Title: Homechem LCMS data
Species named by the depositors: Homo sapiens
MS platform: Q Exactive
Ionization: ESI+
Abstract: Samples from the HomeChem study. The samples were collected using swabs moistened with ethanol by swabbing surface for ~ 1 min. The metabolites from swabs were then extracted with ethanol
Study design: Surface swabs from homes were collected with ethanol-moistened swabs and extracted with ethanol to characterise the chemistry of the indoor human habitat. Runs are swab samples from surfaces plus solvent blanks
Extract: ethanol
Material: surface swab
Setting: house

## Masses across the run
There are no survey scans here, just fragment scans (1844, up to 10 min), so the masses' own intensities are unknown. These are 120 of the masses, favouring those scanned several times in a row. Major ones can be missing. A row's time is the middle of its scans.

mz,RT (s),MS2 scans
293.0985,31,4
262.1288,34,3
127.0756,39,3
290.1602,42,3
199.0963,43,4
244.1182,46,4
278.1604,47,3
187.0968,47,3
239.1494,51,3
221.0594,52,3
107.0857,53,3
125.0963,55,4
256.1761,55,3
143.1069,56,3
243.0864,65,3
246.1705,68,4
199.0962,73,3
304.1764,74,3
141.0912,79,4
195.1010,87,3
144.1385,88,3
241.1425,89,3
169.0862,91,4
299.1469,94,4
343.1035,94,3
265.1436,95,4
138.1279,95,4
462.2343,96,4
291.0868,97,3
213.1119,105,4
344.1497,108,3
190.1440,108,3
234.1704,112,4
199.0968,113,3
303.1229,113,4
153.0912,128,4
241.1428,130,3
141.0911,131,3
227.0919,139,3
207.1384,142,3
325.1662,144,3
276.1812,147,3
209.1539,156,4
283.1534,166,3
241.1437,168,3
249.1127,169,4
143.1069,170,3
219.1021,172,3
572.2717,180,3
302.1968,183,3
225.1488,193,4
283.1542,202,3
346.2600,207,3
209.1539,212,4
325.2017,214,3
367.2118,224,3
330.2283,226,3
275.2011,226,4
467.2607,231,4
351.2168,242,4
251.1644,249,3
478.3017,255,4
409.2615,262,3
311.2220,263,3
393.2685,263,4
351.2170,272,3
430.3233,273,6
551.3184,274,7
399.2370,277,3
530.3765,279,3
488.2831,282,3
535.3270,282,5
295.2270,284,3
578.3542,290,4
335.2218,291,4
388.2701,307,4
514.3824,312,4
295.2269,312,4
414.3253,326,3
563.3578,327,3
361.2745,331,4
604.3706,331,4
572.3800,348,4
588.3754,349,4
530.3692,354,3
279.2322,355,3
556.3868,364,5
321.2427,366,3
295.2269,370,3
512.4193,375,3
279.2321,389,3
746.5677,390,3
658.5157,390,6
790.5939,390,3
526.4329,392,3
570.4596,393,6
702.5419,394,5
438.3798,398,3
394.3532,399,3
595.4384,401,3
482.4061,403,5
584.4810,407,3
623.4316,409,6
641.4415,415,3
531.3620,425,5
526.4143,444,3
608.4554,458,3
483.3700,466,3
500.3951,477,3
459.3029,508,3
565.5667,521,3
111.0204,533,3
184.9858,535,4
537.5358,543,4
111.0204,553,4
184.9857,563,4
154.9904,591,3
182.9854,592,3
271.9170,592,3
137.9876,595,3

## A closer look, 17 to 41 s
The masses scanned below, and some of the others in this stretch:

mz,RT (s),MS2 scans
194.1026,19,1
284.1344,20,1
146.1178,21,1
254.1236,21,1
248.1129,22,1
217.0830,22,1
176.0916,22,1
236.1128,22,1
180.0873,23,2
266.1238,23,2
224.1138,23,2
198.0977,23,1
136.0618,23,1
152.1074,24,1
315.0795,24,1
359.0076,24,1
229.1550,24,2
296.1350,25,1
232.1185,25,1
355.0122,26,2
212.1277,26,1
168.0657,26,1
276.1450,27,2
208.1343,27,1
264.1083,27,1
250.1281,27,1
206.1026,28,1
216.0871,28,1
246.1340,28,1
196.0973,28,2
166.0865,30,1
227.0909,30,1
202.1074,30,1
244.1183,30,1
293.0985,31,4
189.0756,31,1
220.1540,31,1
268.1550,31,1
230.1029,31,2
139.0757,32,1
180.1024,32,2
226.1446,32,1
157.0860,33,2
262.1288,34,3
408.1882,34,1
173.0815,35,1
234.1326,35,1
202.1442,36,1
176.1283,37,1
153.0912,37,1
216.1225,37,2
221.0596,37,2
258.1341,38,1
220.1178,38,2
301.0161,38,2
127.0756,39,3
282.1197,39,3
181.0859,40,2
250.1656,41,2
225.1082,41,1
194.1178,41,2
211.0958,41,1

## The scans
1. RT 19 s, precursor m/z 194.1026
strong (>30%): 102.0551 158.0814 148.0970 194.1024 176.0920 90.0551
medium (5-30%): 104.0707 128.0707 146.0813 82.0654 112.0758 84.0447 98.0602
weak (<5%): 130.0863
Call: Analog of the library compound (O=C(O)C(CO)NCC(O)C(O)CO); mass difference -15.9949, -O. That gives C7H15NO5 ([M+H]+). Reads as one oxygen fewer (a deoxy form). Treat the relationship as a lead only.
Peaks: 90.0551 C3H8NO2+ | 102.0551 C4H8NO2+ (C3H8O3 lost) | 104.0707 C4H10NO2+ (C3H6O3 lost) | 112.0758 C6H10NO+ | 128.0707 C6H10NO2+ | 130.0863 C6H12NO2+ (CH2O2 + H2O lost) | 146.0813 C6H12NO3+ (CH4O2 lost) | 148.0970 C6H14NO3+ (CH2O2 lost) | 158.0814 C7H12NO3+ (2 H2O lost) | 176.0920 C7H14NO4+ (H2O lost) | 194.1024 C7H16NO5+ (precursor)

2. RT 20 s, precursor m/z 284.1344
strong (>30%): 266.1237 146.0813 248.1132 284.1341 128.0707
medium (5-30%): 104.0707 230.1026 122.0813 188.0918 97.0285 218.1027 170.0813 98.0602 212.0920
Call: Level 3: C10H21NO8 | [M+H]+ | O=CC(NCC(O)C(O)CO)C(O)C(O)C(O)CO or isomer.
Peaks: 97.0285 C5H5O2+ | 98.0602 C5H8NO+ | 104.0707 C4H10NO2+ | 122.0813 C4H12NO3+ | 128.0707 C6H10NO2+ | 146.0813 C6H12NO3+ | 170.0813 C8H12NO3+ | 188.0918 C8H14NO4+ | 212.0920 C10H14NO4+ | 218.1027 C9H16NO5+ | 230.1026 C10H16NO5+ (3 H2O lost) | 248.1132 C10H18NO6+ (2 H2O lost) | 266.1237 C10H20NO7+ (H2O lost) | 284.1341 C10H22NO8+ (precursor)

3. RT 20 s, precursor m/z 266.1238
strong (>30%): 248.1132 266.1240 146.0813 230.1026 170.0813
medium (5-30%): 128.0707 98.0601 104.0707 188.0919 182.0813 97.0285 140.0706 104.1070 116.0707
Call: Appears at about the same time as scan 2, and the two masses fit one molecule, C10H21NO8, as [M+H]+ there and [M+H-H2O]+ here. So this ion is probably C10H20NO7+.
Peaks: 97.0285 C5H5O2+ | 98.0601 C5H8NO+ | 104.0707 C4H10NO2+ | 116.0707 C5H10NO2+ | 128.0707 C6H10NO2+ | 140.0706 C7H10NO2+ | 146.0813 C6H12NO3+ | 170.0813 C8H12NO3+ | 182.0813 C9H12NO3+ | 188.0919 C8H14NO4+ (C2H6O3 lost) | 230.1026 C10H16NO5+ (2 H2O lost) | 248.1132 C10H18NO6+ (H2O lost) | 266.1240 C10H20NO7+ (precursor)

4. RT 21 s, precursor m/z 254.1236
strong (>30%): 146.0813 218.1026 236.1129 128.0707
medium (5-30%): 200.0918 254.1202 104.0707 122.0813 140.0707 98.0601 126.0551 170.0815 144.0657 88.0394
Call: [M+H]+ of C9H19NO7; a weak lead is O=CC(NCC(O)CO)C(O)C(O)C(O)CO or something close to it.
Peaks: 88.0394 C3H6NO2+ | 98.0601 C5H8NO+ | 104.0707 C4H10NO2+ | 122.0813 C4H12NO3+ | 126.0551 C6H8NO2+ | 128.0707 C6H10NO2+ | 140.0707 C7H10NO2+ | 144.0657 C6H10NO3+ | 146.0813 C6H12NO3+ | 170.0815 C8H12NO3+ | 200.0918 C9H14NO4+ (3 H2O lost) | 218.1026 C9H16NO5+ (2 H2O lost) | 236.1129 C9H18NO6+ (H2O lost)

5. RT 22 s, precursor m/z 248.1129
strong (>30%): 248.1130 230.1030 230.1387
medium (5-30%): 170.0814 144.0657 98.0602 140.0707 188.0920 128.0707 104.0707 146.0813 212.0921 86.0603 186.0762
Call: Elutes with scan 2, and together they fit one molecule, C10H21NO8, as [M+H]+ there and [M+H-2H2O]+ here. So this ion is probably C10H18NO6+.
Peaks: 86.0603 C4H8NO+ | 98.0602 C5H8NO+ | 104.0707 C4H10NO2+ | 128.0707 C6H10NO2+ | 140.0707 C7H10NO2+ | 144.0657 C6H10NO3+ | 146.0813 C6H12NO3+ | 170.0814 C8H12NO3+ (C2H6O3 lost) | 186.0762 C8H12NO4+ (C2H6O2 lost) | 188.0920 C8H14NO4+ (C2H4O2 lost) | 212.0921 C10H14NO4+ (2 H2O lost) | 230.1030 C10H16NO5+ (H2O lost) | 248.1130 C10H18NO6+ (precursor)

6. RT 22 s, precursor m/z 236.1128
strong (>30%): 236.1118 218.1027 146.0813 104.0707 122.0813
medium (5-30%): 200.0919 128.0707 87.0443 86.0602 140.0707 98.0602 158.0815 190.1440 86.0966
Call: Comes out with scan 4, and together they fit one molecule, C9H19NO7, as [M+H]+ there and [M+H-H2O]+ here. That would make the ion C9H18NO6+.
Peaks: 86.0602 C4H8NO+ | 86.0966 C5H12N+ | 87.0443 C4H7O2+ | 98.0602 C5H8NO+ | 104.0707 C4H10NO2+ | 122.0813 C4H12NO3+ | 128.0707 C6H10NO2+ | 140.0707 C7H10NO2+ | 146.0813 C6H12NO3+ (C3H6O3 lost) | 158.0815 C7H12NO3+ (C2H6O3 lost) | 200.0919 C9H14NO4+ (2 H2O lost) | 218.1027 C9H16NO5+ (H2O lost) | 236.1118 C9H18NO6+ (precursor)

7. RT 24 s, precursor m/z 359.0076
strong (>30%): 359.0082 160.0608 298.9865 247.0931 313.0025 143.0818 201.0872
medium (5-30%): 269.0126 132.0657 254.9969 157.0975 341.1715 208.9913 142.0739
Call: Neutral losses: CH2O2 to 313.0025, C2H4O2 to 298.9865. By mass alone: 157.0975 C7H13N2O2+, 143.0818 C6H11N2O2+, 132.0657 C5H10NO3+.

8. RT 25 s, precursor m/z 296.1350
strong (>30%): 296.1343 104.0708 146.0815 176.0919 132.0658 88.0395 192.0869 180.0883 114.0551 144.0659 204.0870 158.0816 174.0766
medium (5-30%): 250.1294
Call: Ion C11H22NO8+, likely [M+H]+ of C11H21NO8; structure open. Class: Carboxylic acids and derivatives.
Peaks: 88.0395 C3H6NO2+ | 104.0708 C4H10NO2+ | 114.0551 C5H8NO2+ | 132.0658 C5H10NO3+ | 144.0659 C6H10NO3+ | 146.0815 C6H12NO3+ | 158.0816 C7H12NO3+ | 174.0766 C7H12NO4+ | 176.0919 C7H14NO4+ | 192.0869 C7H14NO5+ | 204.0870 C8H14NO5+ (C3H8O3 lost) | 250.1294 C10H20NO6+ (CH2O2 lost) | 296.1343 C11H22NO8+ (precursor)

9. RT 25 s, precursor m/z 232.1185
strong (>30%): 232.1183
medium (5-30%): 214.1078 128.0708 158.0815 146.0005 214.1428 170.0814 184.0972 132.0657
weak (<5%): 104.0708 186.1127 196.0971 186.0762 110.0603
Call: The ion is C10H18NO5+.
Peaks: 104.0708 C4H10NO2+ | 110.0603 C6H8NO+ | 128.0708 C6H10NO2+ | 132.0657 C5H10NO3+ | 158.0815 C7H12NO3+ (C3H6O2 lost) | 170.0814 C8H12NO3+ (C2H6O2 lost) | 184.0972 C9H14NO3+ (CH4O2 lost) | 186.0762 C8H12NO4+ (C2H6O lost) | 186.1127 C9H16NO3+ (CH2O2 lost) | 196.0971 C10H14NO3+ (2 H2O lost) | 214.1078 C10H16NO4+ (H2O lost) | 232.1183 C10H18NO5+ (precursor)

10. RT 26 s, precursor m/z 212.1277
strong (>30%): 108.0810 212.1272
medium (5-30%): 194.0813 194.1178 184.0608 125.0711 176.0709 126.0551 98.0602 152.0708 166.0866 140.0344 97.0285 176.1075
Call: Ion C11H18NO3+, likely [M+H]+ of C11H17NO3; structure open.
Peaks: 97.0285 C5H5O2+ | 98.0602 C5H8NO+ | 108.0810 C7H10N+ | 126.0551 C6H8NO2+ (C5H10O lost) | 140.0344 C6H6NO3+ (C5H12 lost) | 152.0708 C8H10NO2+ (C3H8O lost) | 166.0866 C9H12NO2+ (C2H6O lost) | 176.1075 C11H14NO+ (2 H2O lost) | 194.1178 C11H16NO2+ (H2O lost) | 212.1272 C11H18NO3+ (precursor)

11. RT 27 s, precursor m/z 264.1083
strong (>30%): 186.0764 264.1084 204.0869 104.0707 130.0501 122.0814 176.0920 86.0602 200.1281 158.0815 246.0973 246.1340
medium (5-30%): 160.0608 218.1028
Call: The ion is C10H18NO7+. Class: Carboxylic acids and derivatives.
Peaks: 86.0602 C4H8NO+ | 104.0707 C4H10NO2+ | 122.0814 C4H12NO3+ | 130.0501 C5H8NO3+ | 158.0815 C7H12NO3+ | 160.0608 C6H10NO4+ | 176.0920 C7H14NO4+ (C3H4O3 lost) | 186.0764 C8H12NO4+ (C2H6O3 lost) | 204.0869 C8H14NO5+ (C2H4O2 lost) | 218.1028 C9H16NO5+ (CH2O2 lost) | 246.0973 C10H16NO6+ (H2O lost) | 264.1084 C10H18NO7+ (precursor)

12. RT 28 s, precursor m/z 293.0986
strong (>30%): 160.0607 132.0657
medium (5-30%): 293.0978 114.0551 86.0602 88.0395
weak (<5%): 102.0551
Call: C10H16N2O8, seen as [M+H]+. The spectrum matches EDTA, O=C(O)CN(CCN(CC(=O)O)CC(=O)O)CC(=O)O (MSI level 2). No standard was run, so an isomer is possible. Compound class: Organic acids and derivatives > Carboxylic acids and derivatives.
Peaks: 86.0602 C4H8NO+ | 88.0395 C3H6NO2+ | 102.0551 C4H8NO2+ | 114.0551 C5H8NO2+ | 132.0657 C5H10NO3+ | 160.0607 C6H10NO4+ (piece *CCN(CC(=O)O)CC(=O)O) | 293.0978 C10H17N2O8+ (precursor)

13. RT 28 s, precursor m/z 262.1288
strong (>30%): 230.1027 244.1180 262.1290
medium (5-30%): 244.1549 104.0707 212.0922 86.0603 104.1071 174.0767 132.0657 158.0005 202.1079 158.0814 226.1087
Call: Ion formula probably C11H20NO6+.
Peaks: 86.0603 C4H8NO+ | 104.0707 C4H10NO2+ | 104.1071 C5H14NO+ | 132.0657 C5H10NO3+ | 158.0814 C7H12NO3+ | 174.0767 C7H12NO4+ (C4H8O2 lost) | 202.1079 C9H16NO4+ (C2H4O2 lost) | 212.0922 C10H14NO4+ | 226.1087 C11H16NO4+ (2 H2O lost) | 230.1027 C10H16NO5+ (CH4O lost) | 244.1180 C11H18NO5+ (H2O lost) | 262.1290 C11H20NO6+ (precursor)

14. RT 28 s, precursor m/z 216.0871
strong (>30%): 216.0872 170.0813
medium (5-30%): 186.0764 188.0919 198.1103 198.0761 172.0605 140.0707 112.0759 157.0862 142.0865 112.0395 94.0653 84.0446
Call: The ion is C9H14NO5+.
Peaks: 84.0446 C4H6NO+ | 94.0653 C6H8N+ | 112.0395 C5H6NO2+ | 112.0759 C6H10NO+ | 140.0707 C7H10NO2+ (C2H4O3 lost) | 142.0865 C7H12NO2+ (C2H2O3 lost) | 157.0862 C8H13O3+ (CHNO2 lost) | 170.0813 C8H12NO3+ (CH2O2 lost) | 172.0605 C7H10NO4+ (C2H4O lost) | 186.0764 C8H12NO4+ (CH2O lost) | 188.0919 C8H14NO4+ (CO lost) | 198.0761 C9H12NO4+ (H2O lost) | 216.0872 C9H14NO5+ (precursor)

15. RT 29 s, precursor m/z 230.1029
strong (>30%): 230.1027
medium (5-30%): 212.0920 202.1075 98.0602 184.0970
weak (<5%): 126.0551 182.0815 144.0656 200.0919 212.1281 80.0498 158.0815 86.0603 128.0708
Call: The ion is C10H16NO5+.
Peaks: 80.0498 C5H6N+ | 86.0603 C4H8NO+ | 98.0602 C5H8NO+ | 126.0551 C6H8NO2+ | 128.0708 C6H10NO2+ | 144.0656 C6H10NO3+ (C4H6O2 lost) | 158.0815 C7H12NO3+ (C3H4O2 lost) | 182.0815 C9H12NO3+ (CH4O2 lost) | 184.0970 C9H14NO3+ (CH2O2 lost) | 200.0919 C9H14NO4+ (CH2O lost) | 202.1075 C9H16NO4+ (CO lost) | 212.0920 C10H14NO4+ (H2O lost) | 230.1027 C10H16NO5+ (precursor)

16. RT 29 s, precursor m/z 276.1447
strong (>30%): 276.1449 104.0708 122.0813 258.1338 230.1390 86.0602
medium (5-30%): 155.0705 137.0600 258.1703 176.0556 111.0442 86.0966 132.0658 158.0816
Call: Ion C12H22NO6+, likely [M+H]+ of C12H21NO6; structure open.
Peaks: 86.0602 C4H8NO+ | 86.0966 C5H12N+ | 104.0708 C4H10NO2+ | 111.0442 C6H7O2+ | 122.0813 C4H12NO3+ | 132.0658 C5H10NO3+ | 137.0600 C8H9O2+ | 155.0705 C8H11O3+ | 158.0816 C7H12NO3+ | 176.0556 C6H10NO5+ | 230.1390 C11H20NO4+ (CH2O2 lost) | 258.1338 C12H20NO5+ (H2O lost) | 276.1449 C12H22NO6+ (precursor)

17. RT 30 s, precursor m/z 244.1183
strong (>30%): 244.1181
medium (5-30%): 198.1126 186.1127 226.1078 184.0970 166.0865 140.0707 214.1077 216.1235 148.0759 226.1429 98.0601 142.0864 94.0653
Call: The ion is C11H18NO5+.
Peaks: 94.0653 C6H8N+ | 98.0601 C5H8NO+ | 140.0707 C7H10NO2+ | 142.0864 C7H12NO2+ | 148.0759 C9H10NO+ | 166.0865 C9H12NO2+ (C2H6O3 lost) | 184.0970 C9H14NO3+ (C2H4O2 lost) | 186.1127 C9H16NO3+ (C2H2O2 lost) | 198.1126 C10H16NO3+ (CH2O2 lost) | 214.1077 C10H16NO4+ (CH2O lost) | 216.1235 C10H18NO4+ (CO lost) | 226.1078 C11H16NO4+ (H2O lost) | 244.1181 C11H18NO5+ (precursor)

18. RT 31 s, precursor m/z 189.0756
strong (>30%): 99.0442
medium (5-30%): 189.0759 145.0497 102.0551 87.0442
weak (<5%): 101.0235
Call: Ion formula probably C8H13O5+.
Peaks: 87.0442 C4H7O2+ | 99.0442 C5H7O2+ (C3H6O3 lost) | 101.0235 C4H5O3+ (C4H8O2 lost) | 145.0497 C6H9O4+ (C2H4O lost) | 189.0759 C8H13O5+ (precursor)

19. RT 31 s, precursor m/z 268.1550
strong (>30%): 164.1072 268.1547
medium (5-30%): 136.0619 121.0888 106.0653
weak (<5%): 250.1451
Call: Ion C14H22NO4+, likely [M+H]+ of C14H21NO4; structure open.
Peaks: 106.0653 C7H8N+ | 164.1072 C10H14NO+ | 250.1451 C14H20NO3+ (H2O lost) | 268.1547 C14H22NO4+ (precursor)

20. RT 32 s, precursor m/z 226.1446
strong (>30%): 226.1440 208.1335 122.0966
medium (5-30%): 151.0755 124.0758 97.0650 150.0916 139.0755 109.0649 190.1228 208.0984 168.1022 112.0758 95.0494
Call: Ion formula probably C12H20NO3+.
Peaks: 95.0494 C6H7O+ | 97.0650 C6H9O+ | 109.0649 C7H9O+ | 112.0758 C6H10NO+ | 122.0966 C8H12N+ | 124.0758 C7H10NO+ | 139.0755 C8H11O2+ (C4H9NO lost) | 150.0916 C9H12NO+ (C3H8O2 lost) | 151.0755 C9H11O2+ (C3H9NO lost) | 168.1022 C9H14NO2+ (C3H6O lost) | 190.1228 C12H16NO+ (2 H2O lost) | 208.1335 C12H18NO2+ (H2O lost) | 226.1440 C12H20NO3+ (precursor)

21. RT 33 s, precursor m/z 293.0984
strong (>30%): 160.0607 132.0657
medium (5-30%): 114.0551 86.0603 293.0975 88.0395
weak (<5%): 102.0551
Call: Level 2: EDTA | C10H16N2O8 | [M+H]+ | O=C(O)CN(CCN(CC(=O)O)CC(=O)O)CC(=O)O. Compound class: Organic acids and derivatives / Carboxylic acids and derivatives.
Peaks: 86.0603 C4H8NO+ | 88.0395 C3H6NO2+ | 102.0551 C4H8NO2+ | 114.0551 C5H8NO2+ | 132.0657 C5H10NO3+ | 160.0607 C6H10NO4+ (piece *CCN(CC(=O)O)CC(=O)O) | 293.0975 C10H17N2O8+ (precursor)

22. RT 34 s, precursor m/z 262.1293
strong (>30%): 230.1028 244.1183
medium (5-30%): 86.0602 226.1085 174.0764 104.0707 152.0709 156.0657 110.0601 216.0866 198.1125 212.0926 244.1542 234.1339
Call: Ion formula probably C11H20NO6+.
Peaks: 86.0602 C4H8NO+ | 104.0707 C4H10NO2+ | 110.0601 C6H8NO+ | 152.0709 C8H10NO2+ | 156.0657 C7H10NO3+ | 174.0764 C7H12NO4+ (C4H8O2 lost) | 198.1125 C10H16NO3+ (CH2O2 + H2O lost) | 212.0926 C10H14NO4+ | 216.0866 C9H14NO5+ (C2H6O lost) | 226.1085 C11H16NO4+ (2 H2O lost) | 230.1028 C10H16NO5+ (CH4O lost) | 234.1339 C10H20NO5+ (CO lost) | 244.1183 C11H18NO5+ (H2O lost)

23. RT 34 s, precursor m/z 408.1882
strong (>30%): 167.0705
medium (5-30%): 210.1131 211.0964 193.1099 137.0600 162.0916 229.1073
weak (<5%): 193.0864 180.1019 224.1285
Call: Ion C17H30NO10+, likely [M+NH4]+ of C17H26O10; structure open.
Ranked candidates for C17H26O10 [M+NH4]+: 0.52 COc1cc(CC(O)CO)cc(OC)c1OC1OC(CO)C(O)C(O)C1O | 0.10 Todatriol glucoside, COc1cc(CC(O)COC2OC(CO)C(O)C(O)C2O)cc(O)c1OC | 0.06 COc1cc(CC(O)COC2OC(CO)C(O)C(O)C2O)cc(OC)c1O | 0.32 not listed
Peaks: 137.0600 C8H9O2+ | 162.0916 C10H12NO+ | 167.0705 C9H11O3+ | 180.1019 C10H14NO2+ | 193.0864 C11H13O3+ | 210.1131 C11H16NO3+ | 211.0964 C11H15O4+ | 224.1285 C12H18NO3+ | 229.1073 C11H17O5+

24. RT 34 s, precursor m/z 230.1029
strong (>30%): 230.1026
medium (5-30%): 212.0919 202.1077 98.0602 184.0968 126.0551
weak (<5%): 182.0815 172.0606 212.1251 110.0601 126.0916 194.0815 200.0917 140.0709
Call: The ion is C10H16NO5+.
Peaks: 98.0602 C5H8NO+ | 110.0601 C6H8NO+ | 126.0551 C6H8NO2+ | 126.0916 C7H12NO+ | 140.0709 C7H10NO2+ (C3H6O3 lost) | 172.0606 C7H10NO4+ (C3H6O lost) | 182.0815 C9H12NO3+ (CH4O2 lost) | 184.0968 C9H14NO3+ (CH2O2 lost) | 194.0815 C10H12NO3+ (2 H2O lost) | 200.0917 C9H14NO4+ (CH2O lost) | 202.1077 C9H16NO4+ (CO lost) | 212.0919 C10H14NO4+ (H2O lost) | 230.1026 C10H16NO5+ (precursor)

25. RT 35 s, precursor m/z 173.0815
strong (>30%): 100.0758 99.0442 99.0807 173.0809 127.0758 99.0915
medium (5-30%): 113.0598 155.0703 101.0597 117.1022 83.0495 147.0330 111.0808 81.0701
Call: The ion is C8H13O4+.
Peaks: 81.0701 C6H9+ (C2H4O4 lost) | 83.0495 C5H7O+ (C3H6O3 lost) | 99.0442 C5H7O2+ (C3H6O2 lost) | 99.0807 C6H11O+ (C2H2O3 lost) | 101.0597 C5H9O2+ (C3H4O2 lost) | 111.0808 C7H11O+ (CH2O3 lost) | 113.0598 C6H9O2+ (C2H4O2 lost) | 127.0758 C7H11O2+ (CH2O2 lost) | 155.0703 C8H11O3+ (H2O lost) | 173.0809 C8H13O4+ (precursor)

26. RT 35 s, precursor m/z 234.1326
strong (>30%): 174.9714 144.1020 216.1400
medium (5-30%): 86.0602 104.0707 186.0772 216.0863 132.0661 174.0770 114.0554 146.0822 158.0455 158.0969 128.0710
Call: Ion C10H20NO5+, likely [M+H]+ of C10H19NO5; structure open. A better scan would help confirm this.
Ranked candidates for C10H19NO5 [M+H]+: 0.08 Hopantenic acid, CC(C)(CO)C(O)C(=O)NCCCC(=O)O | 0.04 CC(O)C(NC(=O)CCCCCO)C(=O)O (in silico) | 0.88 not listed
Peaks: 86.0602 C4H8NO+ | 104.0707 C4H10NO2+ | 114.0554 C5H8NO2+ | 128.0710 C6H10NO2+ | 132.0661 C5H10NO3+ | 144.1020 C7H14NO2+ (C3H6O3 lost) | 146.0822 C6H12NO3+ (C4H8O2 lost) | 174.0770 C7H12NO4+ (C3H8O lost) | 186.0772 C8H12NO4+

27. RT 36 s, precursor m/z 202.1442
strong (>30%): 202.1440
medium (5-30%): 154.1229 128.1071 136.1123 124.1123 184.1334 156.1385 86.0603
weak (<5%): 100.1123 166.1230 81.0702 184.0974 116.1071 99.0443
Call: The ion is C10H20NO3+.
Peaks: 81.0702 C6H9+ | 86.0603 C4H8NO+ | 99.0443 C5H7O2+ | 100.1123 C6H14N+ | 116.1071 C6H14NO+ (C4H6O2 lost) | 124.1123 C8H14N+ (C2H6O3 lost) | 128.1071 C7H14NO+ (C3H6O2 lost) | 136.1123 C9H14N+ | 154.1229 C9H16NO+ (CH4O2 lost) | 156.1385 C9H18NO+ (CH2O2 lost) | 166.1230 C10H16NO+ (2 H2O lost) | 184.1334 C10H18NO2+ (H2O lost) | 202.1440 C10H20NO3+ (precursor)

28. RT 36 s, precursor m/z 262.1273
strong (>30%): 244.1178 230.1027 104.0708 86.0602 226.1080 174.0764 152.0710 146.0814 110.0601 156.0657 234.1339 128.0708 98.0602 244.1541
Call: Neutral losses: H2O to 244.1178. By mass alone: 156.0657 C7H10NO3+, 146.0814 C6H12NO3+, 128.0708 C6H10NO2+, 110.0601 C6H8NO+, 104.0708 C4H10NO2+, 98.0602 C5H8NO+, 86.0602 C4H8NO+.

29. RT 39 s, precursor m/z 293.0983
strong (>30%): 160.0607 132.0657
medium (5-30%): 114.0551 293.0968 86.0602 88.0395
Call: Neutral formula C10H16N2O8 ([M+H]+); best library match EDTA, SMILES O=C(O)CN(CCN(CC(=O)O)CC(=O)O)CC(=O)O. Regioisomers cannot be ruled out by MS2. Class: Organic acids and derivatives > Carboxylic acids and derivatives.
Peaks: 86.0602 C4H8NO+ | 88.0395 C3H6NO2+ | 114.0551 C5H8NO2+ | 132.0657 C5H10NO3+ | 160.0607 C6H10NO4+ (piece *CCN(CC(=O)O)CC(=O)O) | 293.0968 C10H17N2O8+ (precursor)

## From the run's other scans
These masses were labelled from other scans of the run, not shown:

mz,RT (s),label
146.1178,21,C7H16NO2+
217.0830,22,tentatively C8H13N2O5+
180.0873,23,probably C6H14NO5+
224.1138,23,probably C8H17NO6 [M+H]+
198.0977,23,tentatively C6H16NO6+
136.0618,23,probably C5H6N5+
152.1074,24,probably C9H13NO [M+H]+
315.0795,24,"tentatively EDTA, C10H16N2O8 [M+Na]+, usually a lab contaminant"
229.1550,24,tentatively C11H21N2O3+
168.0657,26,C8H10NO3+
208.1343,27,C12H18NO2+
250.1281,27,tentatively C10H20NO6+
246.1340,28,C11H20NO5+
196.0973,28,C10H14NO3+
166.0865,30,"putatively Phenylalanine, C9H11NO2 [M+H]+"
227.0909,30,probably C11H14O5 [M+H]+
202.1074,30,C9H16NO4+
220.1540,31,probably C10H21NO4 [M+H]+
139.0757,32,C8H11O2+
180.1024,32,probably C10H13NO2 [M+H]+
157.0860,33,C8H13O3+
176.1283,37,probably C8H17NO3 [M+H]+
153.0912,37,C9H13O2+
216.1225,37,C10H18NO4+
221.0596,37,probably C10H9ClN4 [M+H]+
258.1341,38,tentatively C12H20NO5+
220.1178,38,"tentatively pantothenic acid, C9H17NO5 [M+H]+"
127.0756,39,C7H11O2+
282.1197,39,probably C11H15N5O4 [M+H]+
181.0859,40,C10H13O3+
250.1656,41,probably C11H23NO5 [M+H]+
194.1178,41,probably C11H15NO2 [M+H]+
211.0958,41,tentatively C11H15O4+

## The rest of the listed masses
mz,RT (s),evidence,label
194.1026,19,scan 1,probably C7H15NO5 [M+H]+
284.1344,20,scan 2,"tentatively O=CC(NCC(O)C(O)CO)C(O)C(O)C(O)CO or an isomer, C10H21NO8 [M+H]+"
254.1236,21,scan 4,"tentatively O=CC(NCC(O)CO)C(O)C(O)C(O)CO or an isomer, C9H19NO7 [M+H]+"
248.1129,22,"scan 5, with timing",probably [M+H-2H2O]+ of the molecule that gives 284.1344 (tentatively O=CC(NCC(O)C(O)CO)C(O)C(O)C(O)CO or an isomer)
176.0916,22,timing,probably [M+H-H2O]+ of the molecule that gives 194.1026 (C7H15NO5)
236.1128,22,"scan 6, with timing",probably [M+H-H2O]+ of the molecule that gives 254.1236 (tentatively O=CC(NCC(O)CO)C(O)C(O)C(O)CO or an isomer)
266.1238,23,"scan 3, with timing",probably [M+H-H2O]+ of the molecule that gives 284.1344 (tentatively O=CC(NCC(O)C(O)CO)C(O)C(O)C(O)CO or an isomer)
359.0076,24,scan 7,no label
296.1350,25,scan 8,probably C11H21NO8 [M+H]+
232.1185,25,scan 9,C10H18NO5+
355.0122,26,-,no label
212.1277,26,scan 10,probably C11H17NO3 [M+H]+
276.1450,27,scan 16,probably C12H21NO6 [M+H]+
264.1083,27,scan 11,C10H18NO7+
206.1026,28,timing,probably [M+H-H2O]+ of the molecule that gives 224.1138 (C8H17NO6)
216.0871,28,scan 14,C9H14NO5+
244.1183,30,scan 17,C11H18NO5+
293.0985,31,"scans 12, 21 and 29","putatively EDTA, C10H16N2O8 [M+H]+, usually a lab contaminant"
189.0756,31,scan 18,tentatively C8H13O5+
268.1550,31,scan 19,probably C14H21NO4 [M+H]+
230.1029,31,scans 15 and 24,C10H16NO5+
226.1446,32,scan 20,tentatively C12H20NO3+
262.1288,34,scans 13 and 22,tentatively C11H20NO6+
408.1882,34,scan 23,probably C17H26O10 [M+NH4]+
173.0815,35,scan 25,C8H13O4+
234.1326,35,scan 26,probably C10H19NO5 [M+H]+
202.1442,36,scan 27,C10H20NO3+
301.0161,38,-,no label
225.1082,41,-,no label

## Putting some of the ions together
- At 19 s, 2 masses probably come from one molecule, C7H15NO5: 194.1026 [M+H]+ and 176.0916 [M+H-H2O]+.
- At 20 s, 3 masses probably come from one molecule, tentatively O=CC(NCC(O)C(O)CO)C(O)C(O)C(O)CO or an isomer (C10H21NO8): 284.1344 [M+H]+, 266.1238 [M+H-H2O]+ and 248.1129 [M+H-2H2O]+.
- At 21 s, 2 masses probably come from one molecule, tentatively O=CC(NCC(O)CO)C(O)C(O)C(O)CO or an isomer (C9H19NO7): 254.1236 [M+H]+ and 236.1128 [M+H-H2O]+.
- At 23 s, 2 masses probably come from one molecule, C8H17NO6: 224.1138 [M+H]+ and 206.1026 [M+H-H2O]+.